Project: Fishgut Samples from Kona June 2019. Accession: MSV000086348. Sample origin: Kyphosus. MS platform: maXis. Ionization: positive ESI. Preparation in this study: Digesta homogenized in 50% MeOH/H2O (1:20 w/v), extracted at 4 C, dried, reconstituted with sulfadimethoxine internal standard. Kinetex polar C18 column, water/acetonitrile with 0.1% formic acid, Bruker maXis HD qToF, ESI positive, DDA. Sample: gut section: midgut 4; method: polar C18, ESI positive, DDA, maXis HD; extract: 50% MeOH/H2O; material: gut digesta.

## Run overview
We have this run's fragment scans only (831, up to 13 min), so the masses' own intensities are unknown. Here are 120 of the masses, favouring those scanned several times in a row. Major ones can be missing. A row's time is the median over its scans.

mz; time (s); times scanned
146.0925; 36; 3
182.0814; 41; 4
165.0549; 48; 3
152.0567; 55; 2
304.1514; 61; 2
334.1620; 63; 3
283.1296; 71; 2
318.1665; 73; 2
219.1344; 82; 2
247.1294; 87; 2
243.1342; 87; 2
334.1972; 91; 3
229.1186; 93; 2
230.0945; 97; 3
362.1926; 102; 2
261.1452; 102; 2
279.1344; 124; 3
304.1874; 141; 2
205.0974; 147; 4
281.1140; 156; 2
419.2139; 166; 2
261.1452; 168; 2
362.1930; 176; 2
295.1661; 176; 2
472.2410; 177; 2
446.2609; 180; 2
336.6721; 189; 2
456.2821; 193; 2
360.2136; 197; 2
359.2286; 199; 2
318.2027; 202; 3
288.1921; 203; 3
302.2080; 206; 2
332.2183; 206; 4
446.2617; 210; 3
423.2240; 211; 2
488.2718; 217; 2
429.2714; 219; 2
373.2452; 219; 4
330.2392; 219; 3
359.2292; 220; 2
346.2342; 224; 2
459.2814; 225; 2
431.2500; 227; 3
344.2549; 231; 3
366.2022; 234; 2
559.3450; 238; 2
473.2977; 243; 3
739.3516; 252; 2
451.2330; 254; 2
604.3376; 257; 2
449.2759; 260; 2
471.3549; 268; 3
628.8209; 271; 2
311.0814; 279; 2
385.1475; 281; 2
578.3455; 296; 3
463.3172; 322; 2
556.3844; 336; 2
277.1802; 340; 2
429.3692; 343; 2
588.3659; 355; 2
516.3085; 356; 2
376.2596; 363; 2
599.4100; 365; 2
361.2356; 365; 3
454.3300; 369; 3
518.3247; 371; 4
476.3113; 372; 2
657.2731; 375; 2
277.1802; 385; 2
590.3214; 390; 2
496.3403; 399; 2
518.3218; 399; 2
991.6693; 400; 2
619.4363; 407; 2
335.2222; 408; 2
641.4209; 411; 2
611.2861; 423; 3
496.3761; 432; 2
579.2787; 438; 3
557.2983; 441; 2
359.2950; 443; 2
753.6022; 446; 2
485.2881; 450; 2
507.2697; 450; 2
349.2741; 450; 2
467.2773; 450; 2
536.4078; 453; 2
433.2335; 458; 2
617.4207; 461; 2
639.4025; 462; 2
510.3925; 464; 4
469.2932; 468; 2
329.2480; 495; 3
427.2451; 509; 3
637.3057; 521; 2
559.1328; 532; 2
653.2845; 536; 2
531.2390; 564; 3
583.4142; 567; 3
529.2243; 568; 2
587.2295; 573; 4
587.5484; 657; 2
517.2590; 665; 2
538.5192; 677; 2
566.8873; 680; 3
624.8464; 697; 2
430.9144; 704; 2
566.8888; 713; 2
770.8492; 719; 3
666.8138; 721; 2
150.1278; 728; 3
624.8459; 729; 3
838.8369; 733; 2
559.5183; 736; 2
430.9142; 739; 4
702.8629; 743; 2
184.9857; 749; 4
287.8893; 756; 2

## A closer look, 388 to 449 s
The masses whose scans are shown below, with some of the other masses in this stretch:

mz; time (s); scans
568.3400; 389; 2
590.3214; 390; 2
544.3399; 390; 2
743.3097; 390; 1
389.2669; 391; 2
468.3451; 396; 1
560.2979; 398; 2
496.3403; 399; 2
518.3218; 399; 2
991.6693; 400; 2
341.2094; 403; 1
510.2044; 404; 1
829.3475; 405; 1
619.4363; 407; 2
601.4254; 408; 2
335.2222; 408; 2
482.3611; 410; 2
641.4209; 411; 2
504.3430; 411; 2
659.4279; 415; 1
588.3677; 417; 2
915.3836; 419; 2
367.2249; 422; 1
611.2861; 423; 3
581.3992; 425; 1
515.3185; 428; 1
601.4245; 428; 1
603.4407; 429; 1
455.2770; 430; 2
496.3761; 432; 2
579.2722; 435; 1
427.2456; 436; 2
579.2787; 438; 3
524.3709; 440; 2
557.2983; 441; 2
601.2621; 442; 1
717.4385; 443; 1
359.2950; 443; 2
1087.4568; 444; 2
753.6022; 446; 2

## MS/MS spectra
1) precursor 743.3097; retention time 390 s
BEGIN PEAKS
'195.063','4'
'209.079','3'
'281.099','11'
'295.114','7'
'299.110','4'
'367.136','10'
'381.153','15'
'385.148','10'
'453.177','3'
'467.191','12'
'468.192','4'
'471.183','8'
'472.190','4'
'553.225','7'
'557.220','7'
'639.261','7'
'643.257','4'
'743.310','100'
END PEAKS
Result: Likely formula C33H52O17 ([M+Na]+, ion C33H52NaO17+). Confidence 0.95. Likely class: Carboxylic acids and derivatives.
Fragment ions:
- 743.310: precursor
- 643.257: C28H44NaO15+
- 639.261: C29H44NaO14+
- 557.220: C24H38NaO13+
- 553.225: C25H38NaO12+
- 472.190: C20H33NaO11+•
- 471.183: C20H32NaO11+
- 467.191: C23H31O10+
- 453.177: C22H29O10+
- 381.153: C17H26NaO8+
- 367.136: C16H24NaO8+
- 299.110: C12H20NaO7+
- 281.099: C12H18NaO6+
- 209.079: C9H14NaO4+
- 195.063: C8H12NaO4+
Structure candidates for C33H52O17 [M+Na]+, most likely first:
- 16% COC(=O)CC(C)OC(=O)CC(C)OC(=O)CC(C)OC(=O)CC(C)OC(=O)CC(C)OC(=O)CC(C)OC(=O)CC(C)OC(=O)CC(C)O (in silico)
- 84% something else

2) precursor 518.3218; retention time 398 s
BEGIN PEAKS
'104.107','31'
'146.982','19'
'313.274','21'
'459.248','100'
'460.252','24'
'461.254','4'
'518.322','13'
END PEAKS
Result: [M+Na]+ of C24H50NO7P. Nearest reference: LPC 16:0; the fit is partial.
Fragment ions:
- 518.322: precursor
- 459.248: C21H41NaO7P+ (C3H9N lost)
- 313.274: C19H37O3+
- 146.982: C2H5NaO4P+
- 104.107: C5H14NO+

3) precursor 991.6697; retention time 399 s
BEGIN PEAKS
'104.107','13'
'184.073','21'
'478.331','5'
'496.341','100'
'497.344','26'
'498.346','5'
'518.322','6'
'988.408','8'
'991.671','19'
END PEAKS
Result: Appears at about the same time as scan 2, and the two masses fit one molecule, C24H50NO7P, as [M+Na]+ there and [2M+H]+ here. So this ion is probably C48H101N2O14P2+.
Fragment ions:
- 991.671: precursor
- 184.073: C5H15NO4P+
- 104.107: C5H14NO+

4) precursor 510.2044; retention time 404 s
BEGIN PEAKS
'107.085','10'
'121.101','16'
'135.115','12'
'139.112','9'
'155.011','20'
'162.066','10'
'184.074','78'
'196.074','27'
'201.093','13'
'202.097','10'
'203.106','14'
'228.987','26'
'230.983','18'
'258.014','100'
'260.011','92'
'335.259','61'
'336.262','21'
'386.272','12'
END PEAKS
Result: Fragments with one fitting formula: 139.112 C9H15O+, 121.101 C9H13+, 107.085 C8H11+.

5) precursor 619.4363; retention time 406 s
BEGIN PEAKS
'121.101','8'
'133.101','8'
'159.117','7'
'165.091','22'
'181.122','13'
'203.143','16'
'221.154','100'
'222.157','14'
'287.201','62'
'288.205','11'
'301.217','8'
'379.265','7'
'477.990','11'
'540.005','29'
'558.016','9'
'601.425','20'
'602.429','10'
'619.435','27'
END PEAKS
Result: Likely formula C40H58O5 ([M+H]+, ion C40H59O5+). Confidence 0.97. Likely class: Prenol lipids.
Fragment ions:
- 619.435: precursor
- 601.425: C40H57O4+ (H2O lost)
- 301.217: C20H29O2+
- 287.201: C19H27O2+
- 221.154: C14H21O2+
- 203.143: C14H19O+
- 181.122: C11H17O2+
- 165.091: C10H13O2+
- 159.117: C12H15+
- 133.101: C10H13+
- 121.101: C9H13+

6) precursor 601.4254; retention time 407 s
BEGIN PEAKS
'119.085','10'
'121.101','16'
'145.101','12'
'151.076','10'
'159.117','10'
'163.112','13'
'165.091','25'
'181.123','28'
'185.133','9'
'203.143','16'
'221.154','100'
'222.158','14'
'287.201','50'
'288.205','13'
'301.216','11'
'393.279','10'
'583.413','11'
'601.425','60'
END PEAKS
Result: Comes out with scan 5, and together they fit one molecule, C40H58O5, as [M+H]+ there and [M+H-H2O]+ here. So this ion is probably C40H57O4+.
Fragment ions:
- 601.425: precursor
- 583.413: C40H55O3+ (H2O lost)
- 393.279: C27H37O2+
- 301.216: C20H29O2+
- 287.201: C19H27O2+
- 221.154: C14H21O2+
- 203.143: C14H19O+
- 185.133: C14H17+
- 181.123: C11H17O2+
- 165.091: C10H13O2+
- 163.112: C11H15O+
- 159.117: C12H15+
- 151.076: C9H11O2+
- 145.101: C11H13+
- 121.101: C9H13+
- 119.085: C9H11+

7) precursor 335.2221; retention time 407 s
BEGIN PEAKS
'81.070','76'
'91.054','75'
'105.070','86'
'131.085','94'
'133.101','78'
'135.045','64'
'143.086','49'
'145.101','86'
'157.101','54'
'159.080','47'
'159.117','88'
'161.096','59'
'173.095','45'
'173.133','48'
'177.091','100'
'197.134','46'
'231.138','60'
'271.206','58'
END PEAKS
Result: The ion is C20H31O4+. Confidence 1.00.
Fragment ions:
- 271.206: C19H27O+ (CH2O2 + H2O lost)
- 231.138: C15H19O2+
- 177.091: C11H13O2+
- 173.133: C13H17+
- 173.095: C12H13O+
- 161.096: C11H13O+
- 159.117: C12H15+
- 159.080: C11H11O+
- 157.101: C12H13+
- 145.101: C11H13+
- 143.086: C11H11+
- 135.045: C8H7O2+
- 133.101: C10H13+
- 131.085: C10H11+
- 105.070: C8H9+
- 91.054: C7H7+
- 81.070: C6H9+

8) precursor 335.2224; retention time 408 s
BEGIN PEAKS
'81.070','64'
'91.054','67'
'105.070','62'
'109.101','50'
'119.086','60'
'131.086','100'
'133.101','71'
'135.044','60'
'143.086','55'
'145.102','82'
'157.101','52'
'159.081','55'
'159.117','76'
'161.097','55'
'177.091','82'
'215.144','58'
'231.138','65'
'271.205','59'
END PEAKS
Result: The ion is C20H31O4+. Confidence 1.00.
Fragment ions:
- 271.205: C19H27O+ (CH2O2 + H2O lost)
- 231.138: C15H19O2+
- 215.144: C15H19O+
- 177.091: C11H13O2+
- 161.097: C11H13O+
- 159.117: C12H15+
- 159.081: C11H11O+
- 157.101: C12H13+
- 145.102: C11H13+
- 143.086: C11H11+
- 135.044: C8H7O2+
- 133.101: C10H13+
- 131.086: C10H11+
- 119.086: C9H11+
- 109.101: C8H13+
- 105.070: C8H9+
- 91.054: C7H7+
- 81.070: C6H9+

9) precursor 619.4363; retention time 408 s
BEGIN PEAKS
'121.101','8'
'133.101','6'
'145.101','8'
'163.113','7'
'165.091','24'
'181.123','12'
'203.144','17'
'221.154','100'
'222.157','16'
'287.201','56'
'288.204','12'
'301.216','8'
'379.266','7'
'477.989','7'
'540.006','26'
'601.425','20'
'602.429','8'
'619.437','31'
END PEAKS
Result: Likely formula C40H58O5 ([M+H]+, ion C40H59O5+). Confidence 0.96.
Fragment ions:
- 619.437: precursor
- 601.425: C40H57O4+ (H2O lost)
- 301.216: C20H29O2+
- 287.201: C19H27O2+
- 221.154: C14H21O2+
- 203.144: C14H19O+
- 181.123: C11H17O2+
- 165.091: C10H13O2+
- 163.113: C11H15O+
- 145.101: C11H13+
- 133.101: C10H13+
- 121.101: C9H13+

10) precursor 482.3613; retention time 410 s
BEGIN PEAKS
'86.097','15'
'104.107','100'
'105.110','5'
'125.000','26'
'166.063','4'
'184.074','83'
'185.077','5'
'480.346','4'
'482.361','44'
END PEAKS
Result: Lipid LPC O-16:0 (C24H52NO6P, [M+H]+), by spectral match. The spectrum gives chain length, not branching or attachment site.
Fragment ions:
- 482.361: precursor
- 184.074: C5H15NO4P+
- 166.063: C5H13NO3P+
- 125.000: C2H6O4P+
- 104.107: C5H14NO+
- 86.097: C5H12N+

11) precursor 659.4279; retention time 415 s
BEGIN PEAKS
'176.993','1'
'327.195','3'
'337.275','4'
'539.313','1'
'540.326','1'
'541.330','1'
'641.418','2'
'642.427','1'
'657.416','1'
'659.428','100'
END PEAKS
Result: Ion formula probably C40H60NaO6+. Confidence 0.50.
Fragment ions:
- 659.428: precursor
- 642.427: C40H59NaO5+•
- 641.418: C40H58NaO5+ (H2O lost)
- 541.330: C34H46NaO4+
- 337.275: C21H37O3+
- 327.195: C21H27O3+

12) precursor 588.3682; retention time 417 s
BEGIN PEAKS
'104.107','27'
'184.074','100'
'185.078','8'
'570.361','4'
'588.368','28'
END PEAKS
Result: [M+H]+ of PC 22:3, C30H54NO8P. Confidence 0.93.
Fragment ions:
- 588.368: precursor
- 184.074: C5H15NO4P+
- 104.107: C5H14NO+

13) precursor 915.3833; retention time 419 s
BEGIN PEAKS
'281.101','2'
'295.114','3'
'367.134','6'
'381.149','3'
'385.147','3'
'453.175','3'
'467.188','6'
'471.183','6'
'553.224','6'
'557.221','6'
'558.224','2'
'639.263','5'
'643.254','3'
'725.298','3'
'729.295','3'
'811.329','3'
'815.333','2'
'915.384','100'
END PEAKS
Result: Likely formula C41H64O21 ([M+Na]+, ion C41H64NaO21+). A better scan would help confirm this. Confidence 0.82.
Fragment ions:
- 915.384: precursor
- 725.298: C33H50NaO16+
- 471.183: C20H32NaO11+
- 467.188: C21H32NaO10+
- 385.147: C16H26NaO9+
- 381.149: C26H21O3+
- 367.134: C25H19O3+
- 281.101: C14H17O6+

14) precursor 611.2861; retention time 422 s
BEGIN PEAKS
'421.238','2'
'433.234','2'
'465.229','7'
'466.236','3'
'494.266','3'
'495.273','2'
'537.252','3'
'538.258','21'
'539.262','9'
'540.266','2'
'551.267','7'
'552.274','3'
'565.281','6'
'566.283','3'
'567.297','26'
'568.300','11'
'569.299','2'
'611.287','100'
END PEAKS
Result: Likely formula C35H38N4O6 ([M+H]+, ion C35H39N4O6+). Confidence 0.96.
Fragment ions:
- 611.287: precursor
- 567.297: C34H39N4O4+ (CO2 lost)
- 565.281: C34H37N4O4+ (CH2O2 lost)
- 465.229: C29H29N4O2+
- 433.234: C23H33N2O6+

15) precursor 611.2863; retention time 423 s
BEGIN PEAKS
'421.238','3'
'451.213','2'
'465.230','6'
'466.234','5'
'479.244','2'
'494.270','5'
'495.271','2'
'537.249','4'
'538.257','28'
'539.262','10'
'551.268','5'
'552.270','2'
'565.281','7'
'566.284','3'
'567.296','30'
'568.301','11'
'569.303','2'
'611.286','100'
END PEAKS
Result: Likely formula C35H38N4O6 ([M+H]+, ion C35H39N4O6+). Confidence 0.96. Likely class: Tetrapyrroles and derivatives.
Fragment ions:
- 611.286: precursor
- 567.296: C34H39N4O4+ (CO2 lost)
- 565.281: C34H37N4O4+ (CH2O2 lost)
- 538.257: C32H34N4O4+•
- 537.249: C32H33N4O4+ (C3H6O2 lost)
- 494.270: C33H36NO3+
- 479.244: C30H31N4O2+
- 466.234: C26H32N3O5+
- 465.230: C29H29N4O2+

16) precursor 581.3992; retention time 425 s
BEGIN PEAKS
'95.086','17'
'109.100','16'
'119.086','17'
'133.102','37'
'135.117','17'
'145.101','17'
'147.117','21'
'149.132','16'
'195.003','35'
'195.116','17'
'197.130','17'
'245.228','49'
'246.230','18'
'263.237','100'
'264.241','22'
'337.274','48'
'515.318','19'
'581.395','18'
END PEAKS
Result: Ion formula probably C40H53O3+. This ion alone may not settle the call. Confidence 0.67.
Fragment ions:
- 581.395: precursor
- 337.274: C21H37O3+
- 263.237: C18H31O+
- 149.132: C11H17+
- 147.117: C11H15+
- 145.101: C11H13+
- 135.117: C10H15+
- 133.102: C10H13+
- 119.086: C9H11+
- 109.100: C8H13+
- 95.086: C7H11+

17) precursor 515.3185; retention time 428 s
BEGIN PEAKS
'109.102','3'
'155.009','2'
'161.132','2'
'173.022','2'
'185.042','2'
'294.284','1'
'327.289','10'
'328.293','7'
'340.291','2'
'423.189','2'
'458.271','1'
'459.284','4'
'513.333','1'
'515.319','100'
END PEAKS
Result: Fragments with one fitting formula: 161.132 C12H17+, 109.102 C8H13+.

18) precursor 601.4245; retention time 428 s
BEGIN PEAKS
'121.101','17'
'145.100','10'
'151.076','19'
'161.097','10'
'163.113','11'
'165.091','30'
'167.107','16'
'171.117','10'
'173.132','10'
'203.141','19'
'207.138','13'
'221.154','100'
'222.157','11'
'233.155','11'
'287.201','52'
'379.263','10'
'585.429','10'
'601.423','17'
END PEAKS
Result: Ion formula probably C40H57O4+. Confidence 0.87.
Fragment ions:
- 601.423: precursor
- 379.263: C26H35O2+
- 287.201: C19H27O2+
- 221.154: C14H21O2+
- 207.138: C13H19O2+
- 173.132: C13H17+
- 171.117: C13H15+
- 167.107: C10H15O2+
- 165.091: C10H13O2+
- 163.113: C11H15O+
- 161.097: C11H13O+
- 151.076: C9H11O2+
- 145.100: C11H13+
- 121.101: C9H13+

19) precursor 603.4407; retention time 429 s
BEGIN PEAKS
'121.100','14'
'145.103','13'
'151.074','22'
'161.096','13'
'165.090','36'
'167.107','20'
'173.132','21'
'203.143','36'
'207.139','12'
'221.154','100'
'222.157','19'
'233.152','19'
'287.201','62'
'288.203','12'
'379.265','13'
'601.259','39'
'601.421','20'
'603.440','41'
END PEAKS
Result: Ion formula probably C40H59O4+. Confidence 0.87. Likely class: Prenol lipids. A better scan would help confirm this.
Fragment ions:
- 603.440: precursor
- 287.201: C19H27O2+
- 221.154: C14H21O2+
- 207.139: C13H19O2+
- 203.143: C14H19O+
- 173.132: C13H17+
- 167.107: C10H15O2+
- 165.090: C10H13O2+
- 161.096: C11H13O+
- 121.100: C9H13+

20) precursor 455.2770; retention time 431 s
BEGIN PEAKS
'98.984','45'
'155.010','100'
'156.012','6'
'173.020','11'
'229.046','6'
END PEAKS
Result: Likely formula C21H43O8P ([M+H]+, ion C21H44O8P+). Confidence 0.95.
Fragment ions:
- 173.020: C3H10O6P+
- 155.010: C3H8O5P+
- 98.984: H4O4P+

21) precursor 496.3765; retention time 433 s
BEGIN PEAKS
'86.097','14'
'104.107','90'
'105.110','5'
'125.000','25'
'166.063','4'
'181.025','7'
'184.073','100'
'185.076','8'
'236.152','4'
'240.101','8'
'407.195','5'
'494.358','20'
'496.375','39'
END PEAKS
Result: Likely the lipid LPC O-17:0 (C25H54NO6P, [M+H]+). Confidence 0.76.
Fragment ions:
- 496.375: precursor
- 184.073: C5H15NO4P+
- 166.063: C5H13NO3P+
- 125.000: C2H6O4P+
- 104.107: C5H14NO+
- 86.097: C5H12N+

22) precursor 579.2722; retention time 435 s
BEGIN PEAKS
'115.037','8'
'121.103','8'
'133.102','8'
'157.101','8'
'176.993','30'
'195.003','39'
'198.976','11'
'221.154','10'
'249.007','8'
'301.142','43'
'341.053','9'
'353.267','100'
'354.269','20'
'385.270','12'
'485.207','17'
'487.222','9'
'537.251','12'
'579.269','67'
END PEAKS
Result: Tentatively the lipid LPG 22:6 (C28H45O9P, [M+Na]+). A better scan would help confirm this. Confidence 0.60.
Fragment ions:
- 579.269: precursor
- 487.222: C25H37NaO6P+ (C3H8O3 lost)
- 353.267: C19H38NaO4+
- 301.142: C11H26O7P+
- 221.154: C14H21O2+
- 195.003: C3H9NaO6P+
- 176.993: C3H7NaO5P+
- 157.101: C12H13+
- 133.102: C10H13+
- 115.037: C3H8NaO3+

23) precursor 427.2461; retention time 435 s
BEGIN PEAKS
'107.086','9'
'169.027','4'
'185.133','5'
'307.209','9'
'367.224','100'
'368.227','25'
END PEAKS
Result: Likely formula C24H36O5 ([M+Na]+, ion C24H36NaO5+). Confidence 0.94. Likely class: Prenol lipids.
Fragment ions:
- 367.224: C22H32NaO3+ (C2H4O2 lost)
- 185.133: C14H17+
- 169.027: C9H6NaO2+
- 107.086: C8H11+
Structure candidates for C24H36O5 [M+Na]+, most likely first:
- 7% CC(=O)OC1C(C)=CC(O)CC(C)=CCCC(C)=CC=C(C(C)C)C1OC(C)=O
- 6% CC(=O)OC1CC(C)=CC(=O)CC(C)C=CC2(C)CCC(C(C)(C)OC(C)=O)C12
- 87% something else

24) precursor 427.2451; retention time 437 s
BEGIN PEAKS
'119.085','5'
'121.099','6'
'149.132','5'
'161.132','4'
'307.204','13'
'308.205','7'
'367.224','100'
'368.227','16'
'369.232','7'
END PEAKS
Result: Likely formula C24H36O5 ([M+Na]+, ion C24H36NaO5+). Confidence 0.96.
Fragment ions:
- 367.224: C22H32NaO3+ (C2H4O2 lost)
- 307.204: C20H28NaO+
- 149.132: C11H17+
- 119.085: C9H11+

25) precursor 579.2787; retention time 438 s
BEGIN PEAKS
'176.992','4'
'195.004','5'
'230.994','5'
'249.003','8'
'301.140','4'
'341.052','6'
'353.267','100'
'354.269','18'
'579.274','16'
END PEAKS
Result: Likely the lipid SQMG 16:0 (C25H48O11S, [M+Na]+). Confidence 0.73.
Fragment ions:
- 353.267: C19H38NaO4+
- 341.052: C9H18NaO10S+
- 230.994: C6H8NaO6S+

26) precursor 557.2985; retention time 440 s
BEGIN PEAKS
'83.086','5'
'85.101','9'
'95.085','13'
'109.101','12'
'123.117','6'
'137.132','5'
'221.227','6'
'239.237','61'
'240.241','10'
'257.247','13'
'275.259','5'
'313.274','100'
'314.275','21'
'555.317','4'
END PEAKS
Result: Appears at about the same time as scan 25, and the two masses fit one molecule, C25H48O11S, as [M+Na]+ there and [M+H]+ here. Tentatively the lipid SQMG 16:0 (C25H48O11S, [M+H]+). Confidence 0.65.
Fragment ions:
- 313.274: C19H37O3+
- 275.259: C16H35O3+
- 257.247: C16H33O2+
- 239.237: C16H31O+
- 221.227: C16H29+
- 137.132: C10H17+
- 123.117: C9H15+
- 109.101: C8H13+
- 95.085: C7H11+
- 85.101: C6H13+
- 83.086: C6H11+

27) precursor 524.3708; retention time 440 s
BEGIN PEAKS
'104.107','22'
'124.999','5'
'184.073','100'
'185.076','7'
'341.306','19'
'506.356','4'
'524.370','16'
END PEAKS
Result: Level 3: LPC 18:0 | C26H54NO7P | [M+H]+.
Fragment ions:
- 524.370: precursor
- 341.306: C21H41O3+
- 184.073: C5H15NO4P+
- 124.999: C2H6O4P+
- 104.107: C5H14NO+

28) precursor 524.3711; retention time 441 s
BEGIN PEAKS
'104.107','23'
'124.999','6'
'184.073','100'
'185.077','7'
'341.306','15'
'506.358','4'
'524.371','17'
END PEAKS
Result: Level 3: LPC 18:0 | C26H54NO7P | [M+H]+. Branching and the place of the chain on the backbone are not determined.
Fragment ions:
- 524.371: precursor
- 341.306: C21H41O3+
- 184.073: C5H15NO4P+
- 124.999: C2H6O4P+
- 104.107: C5H14NO+

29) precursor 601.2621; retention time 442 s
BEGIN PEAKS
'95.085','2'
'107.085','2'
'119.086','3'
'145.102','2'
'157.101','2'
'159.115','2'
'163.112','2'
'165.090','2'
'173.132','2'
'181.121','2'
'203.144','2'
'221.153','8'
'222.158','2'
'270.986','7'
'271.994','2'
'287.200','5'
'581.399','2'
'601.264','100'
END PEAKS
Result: Elutes with scan 25, and the two masses fit one molecule, C25H48O11S, as [M+Na]+ there and [M+2Na-H]+ here. Going by this scan only: Ion formula probably C30H42NaO11+. Confidence 0.77.
Fragment ions:
- 601.264: precursor
- 287.200: C19H27O2+
- 221.153: C14H21O2+
- 173.132: C13H17+
- 165.090: C8H14NaO2+
- 163.112: C11H15O+
- 157.101: C12H13+
- 145.102: C11H13+
- 119.086: C9H11+
- 107.085: C8H11+
- 95.085: C7H11+

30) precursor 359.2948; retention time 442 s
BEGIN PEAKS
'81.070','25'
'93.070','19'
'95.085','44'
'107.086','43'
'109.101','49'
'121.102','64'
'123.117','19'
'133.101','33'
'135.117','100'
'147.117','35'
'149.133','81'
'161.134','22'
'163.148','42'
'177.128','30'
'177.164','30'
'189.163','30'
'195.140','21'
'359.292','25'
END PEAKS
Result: The ion is C24H39O2+. Confidence 1.00. Likely class: Steroids and steroid derivatives.
Fragment ions:
- 359.292: precursor
- 189.163: C14H21+
- 177.164: C13H21+
- 177.128: C12H17O+
- 163.148: C12H19+
- 149.133: C11H17+
- 147.117: C11H15+
- 135.117: C10H15+
- 133.101: C10H13+
- 123.117: C9H15+
- 121.102: C9H13+
- 109.101: C8H13+
- 107.086: C8H11+
- 95.085: C7H11+
- 93.070: C7H9+
- 81.070: C6H9+

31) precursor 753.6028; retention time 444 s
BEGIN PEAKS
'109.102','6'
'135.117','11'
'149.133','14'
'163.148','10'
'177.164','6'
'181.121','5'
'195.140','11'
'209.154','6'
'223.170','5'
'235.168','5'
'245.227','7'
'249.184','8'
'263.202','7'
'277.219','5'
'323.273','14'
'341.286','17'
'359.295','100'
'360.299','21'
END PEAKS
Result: The ion is C48H81O6+. Confidence 1.00. Likely class: Steroids and steroid derivatives.
Fragment ions:
- 359.295: C24H39O2+
- 323.273: C24H35+
- 263.202: C17H27O2+
- 249.184: C16H25O2+
- 245.227: C18H29+
- 223.170: C14H23O2+
- 209.154: C13H21O2+
- 177.164: C13H21+
- 163.148: C12H19+
- 149.133: C11H17+
- 135.117: C10H15+
- 109.102: C8H13+

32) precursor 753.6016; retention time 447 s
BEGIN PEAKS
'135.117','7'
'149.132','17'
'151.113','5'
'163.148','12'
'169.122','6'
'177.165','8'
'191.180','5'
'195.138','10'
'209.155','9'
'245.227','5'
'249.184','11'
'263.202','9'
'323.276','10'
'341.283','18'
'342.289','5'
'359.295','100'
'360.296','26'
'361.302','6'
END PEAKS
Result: The ion is C48H81O6+. Confidence 1.00. Likely class: Steroids and steroid derivatives.
Fragment ions:
- 359.295: C24H39O2+
- 341.283: C24H37O+
- 263.202: C17H27O2+
- 249.184: C16H25O2+
- 245.227: C18H29+
- 195.138: C12H19O2+
- 191.180: C14H23+
- 177.165: C13H21+
- 169.122: C10H17O2+
- 163.148: C12H19+
- 149.132: C11H17+
- 135.117: C10H15+

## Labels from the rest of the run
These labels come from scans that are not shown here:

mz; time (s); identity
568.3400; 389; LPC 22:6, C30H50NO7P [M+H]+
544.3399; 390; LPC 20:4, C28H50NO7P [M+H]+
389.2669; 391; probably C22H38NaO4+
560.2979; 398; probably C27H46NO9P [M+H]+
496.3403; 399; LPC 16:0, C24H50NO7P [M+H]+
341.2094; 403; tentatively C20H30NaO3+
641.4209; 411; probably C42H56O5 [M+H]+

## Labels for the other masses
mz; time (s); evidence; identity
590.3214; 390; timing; probably [M+Na]+ of the molecule that gives 568.3400 (LPC 22:6)
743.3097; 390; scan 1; probably C33H52O17 [M+Na]+
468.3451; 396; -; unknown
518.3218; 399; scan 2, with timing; probably [M+Na]+ of the molecule that gives 496.3403 (LPC 16:0)
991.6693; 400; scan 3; C48H101N2O14P2+
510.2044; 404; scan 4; unknown
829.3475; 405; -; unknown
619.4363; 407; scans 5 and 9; probably C40H58O5 [M+H]+
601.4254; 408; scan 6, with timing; probably [M+H-H2O]+ of the molecule that gives 619.4363 (C40H58O5)
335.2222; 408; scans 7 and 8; C20H31O4+
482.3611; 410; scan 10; putatively LPC O-16:0, C24H52NO6P [M+H]+
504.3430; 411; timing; probably [M+Na]+ of the molecule that gives 482.3611 (putatively LPC O-16:0)
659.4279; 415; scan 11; tentatively C40H60NaO6+
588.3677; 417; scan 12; PC 22:3, C30H54NO8P [M+H]+
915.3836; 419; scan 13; probably C41H64O21 [M+Na]+
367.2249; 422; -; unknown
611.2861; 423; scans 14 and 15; probably C35H38N4O6 [M+H]+
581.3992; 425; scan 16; tentatively C40H53O3+
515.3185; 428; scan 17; unknown
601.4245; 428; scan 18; tentatively C40H57O4+
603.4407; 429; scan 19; tentatively C40H59O4+
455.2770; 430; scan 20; probably C21H43O8P [M+H]+
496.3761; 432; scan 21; likely LPC O-17:0, C25H54NO6P [M+H]+
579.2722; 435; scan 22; tentatively LPG 22:6, C28H45O9P [M+Na]+
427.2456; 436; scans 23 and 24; probably C24H36O5 [M+Na]+
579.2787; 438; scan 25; likely SQMG 16:0, C25H48O11S [M+Na]+
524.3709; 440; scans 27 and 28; LPC 18:0, C26H54NO7P [M+H]+
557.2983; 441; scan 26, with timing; probably [M+H]+ of the molecule that gives 579.2787 (likely SQMG 16:0)
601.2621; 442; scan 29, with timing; tentatively C30H42NaO11+, though it may just be [M+2Na-H]+ of the molecule that gives 579.2787 (likely SQMG 16:0)
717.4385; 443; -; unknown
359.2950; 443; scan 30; C24H39O2+
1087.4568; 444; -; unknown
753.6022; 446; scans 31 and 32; C48H81O6+

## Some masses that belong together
- At 389 s, 2 masses probably come from one molecule, LPC 22:6 (C30H50NO7P): 568.3400 [M+H]+ and 590.3214 [M+Na]+.
- At 399 s, 2 masses probably come from one molecule, LPC 16:0 (C24H50NO7P): 496.3403 [M+H]+ and 518.3218 [M+Na]+.
- At 407 s, 2 masses probably come from one molecule, C40H58O5: 619.4363 [M+H]+ and 601.4254 [M+H-H2O]+.
- At 410 s, 2 masses probably come from one molecule, putatively LPC O-16:0 (C24H52NO6P): 482.3611 [M+H]+ and 504.3430 [M+Na]+.
- At 438 s, 2 masses probably come from one molecule, likely SQMG 16:0 (C25H48O11S): 579.2787 [M+Na]+ and 557.2983 [M+H]+.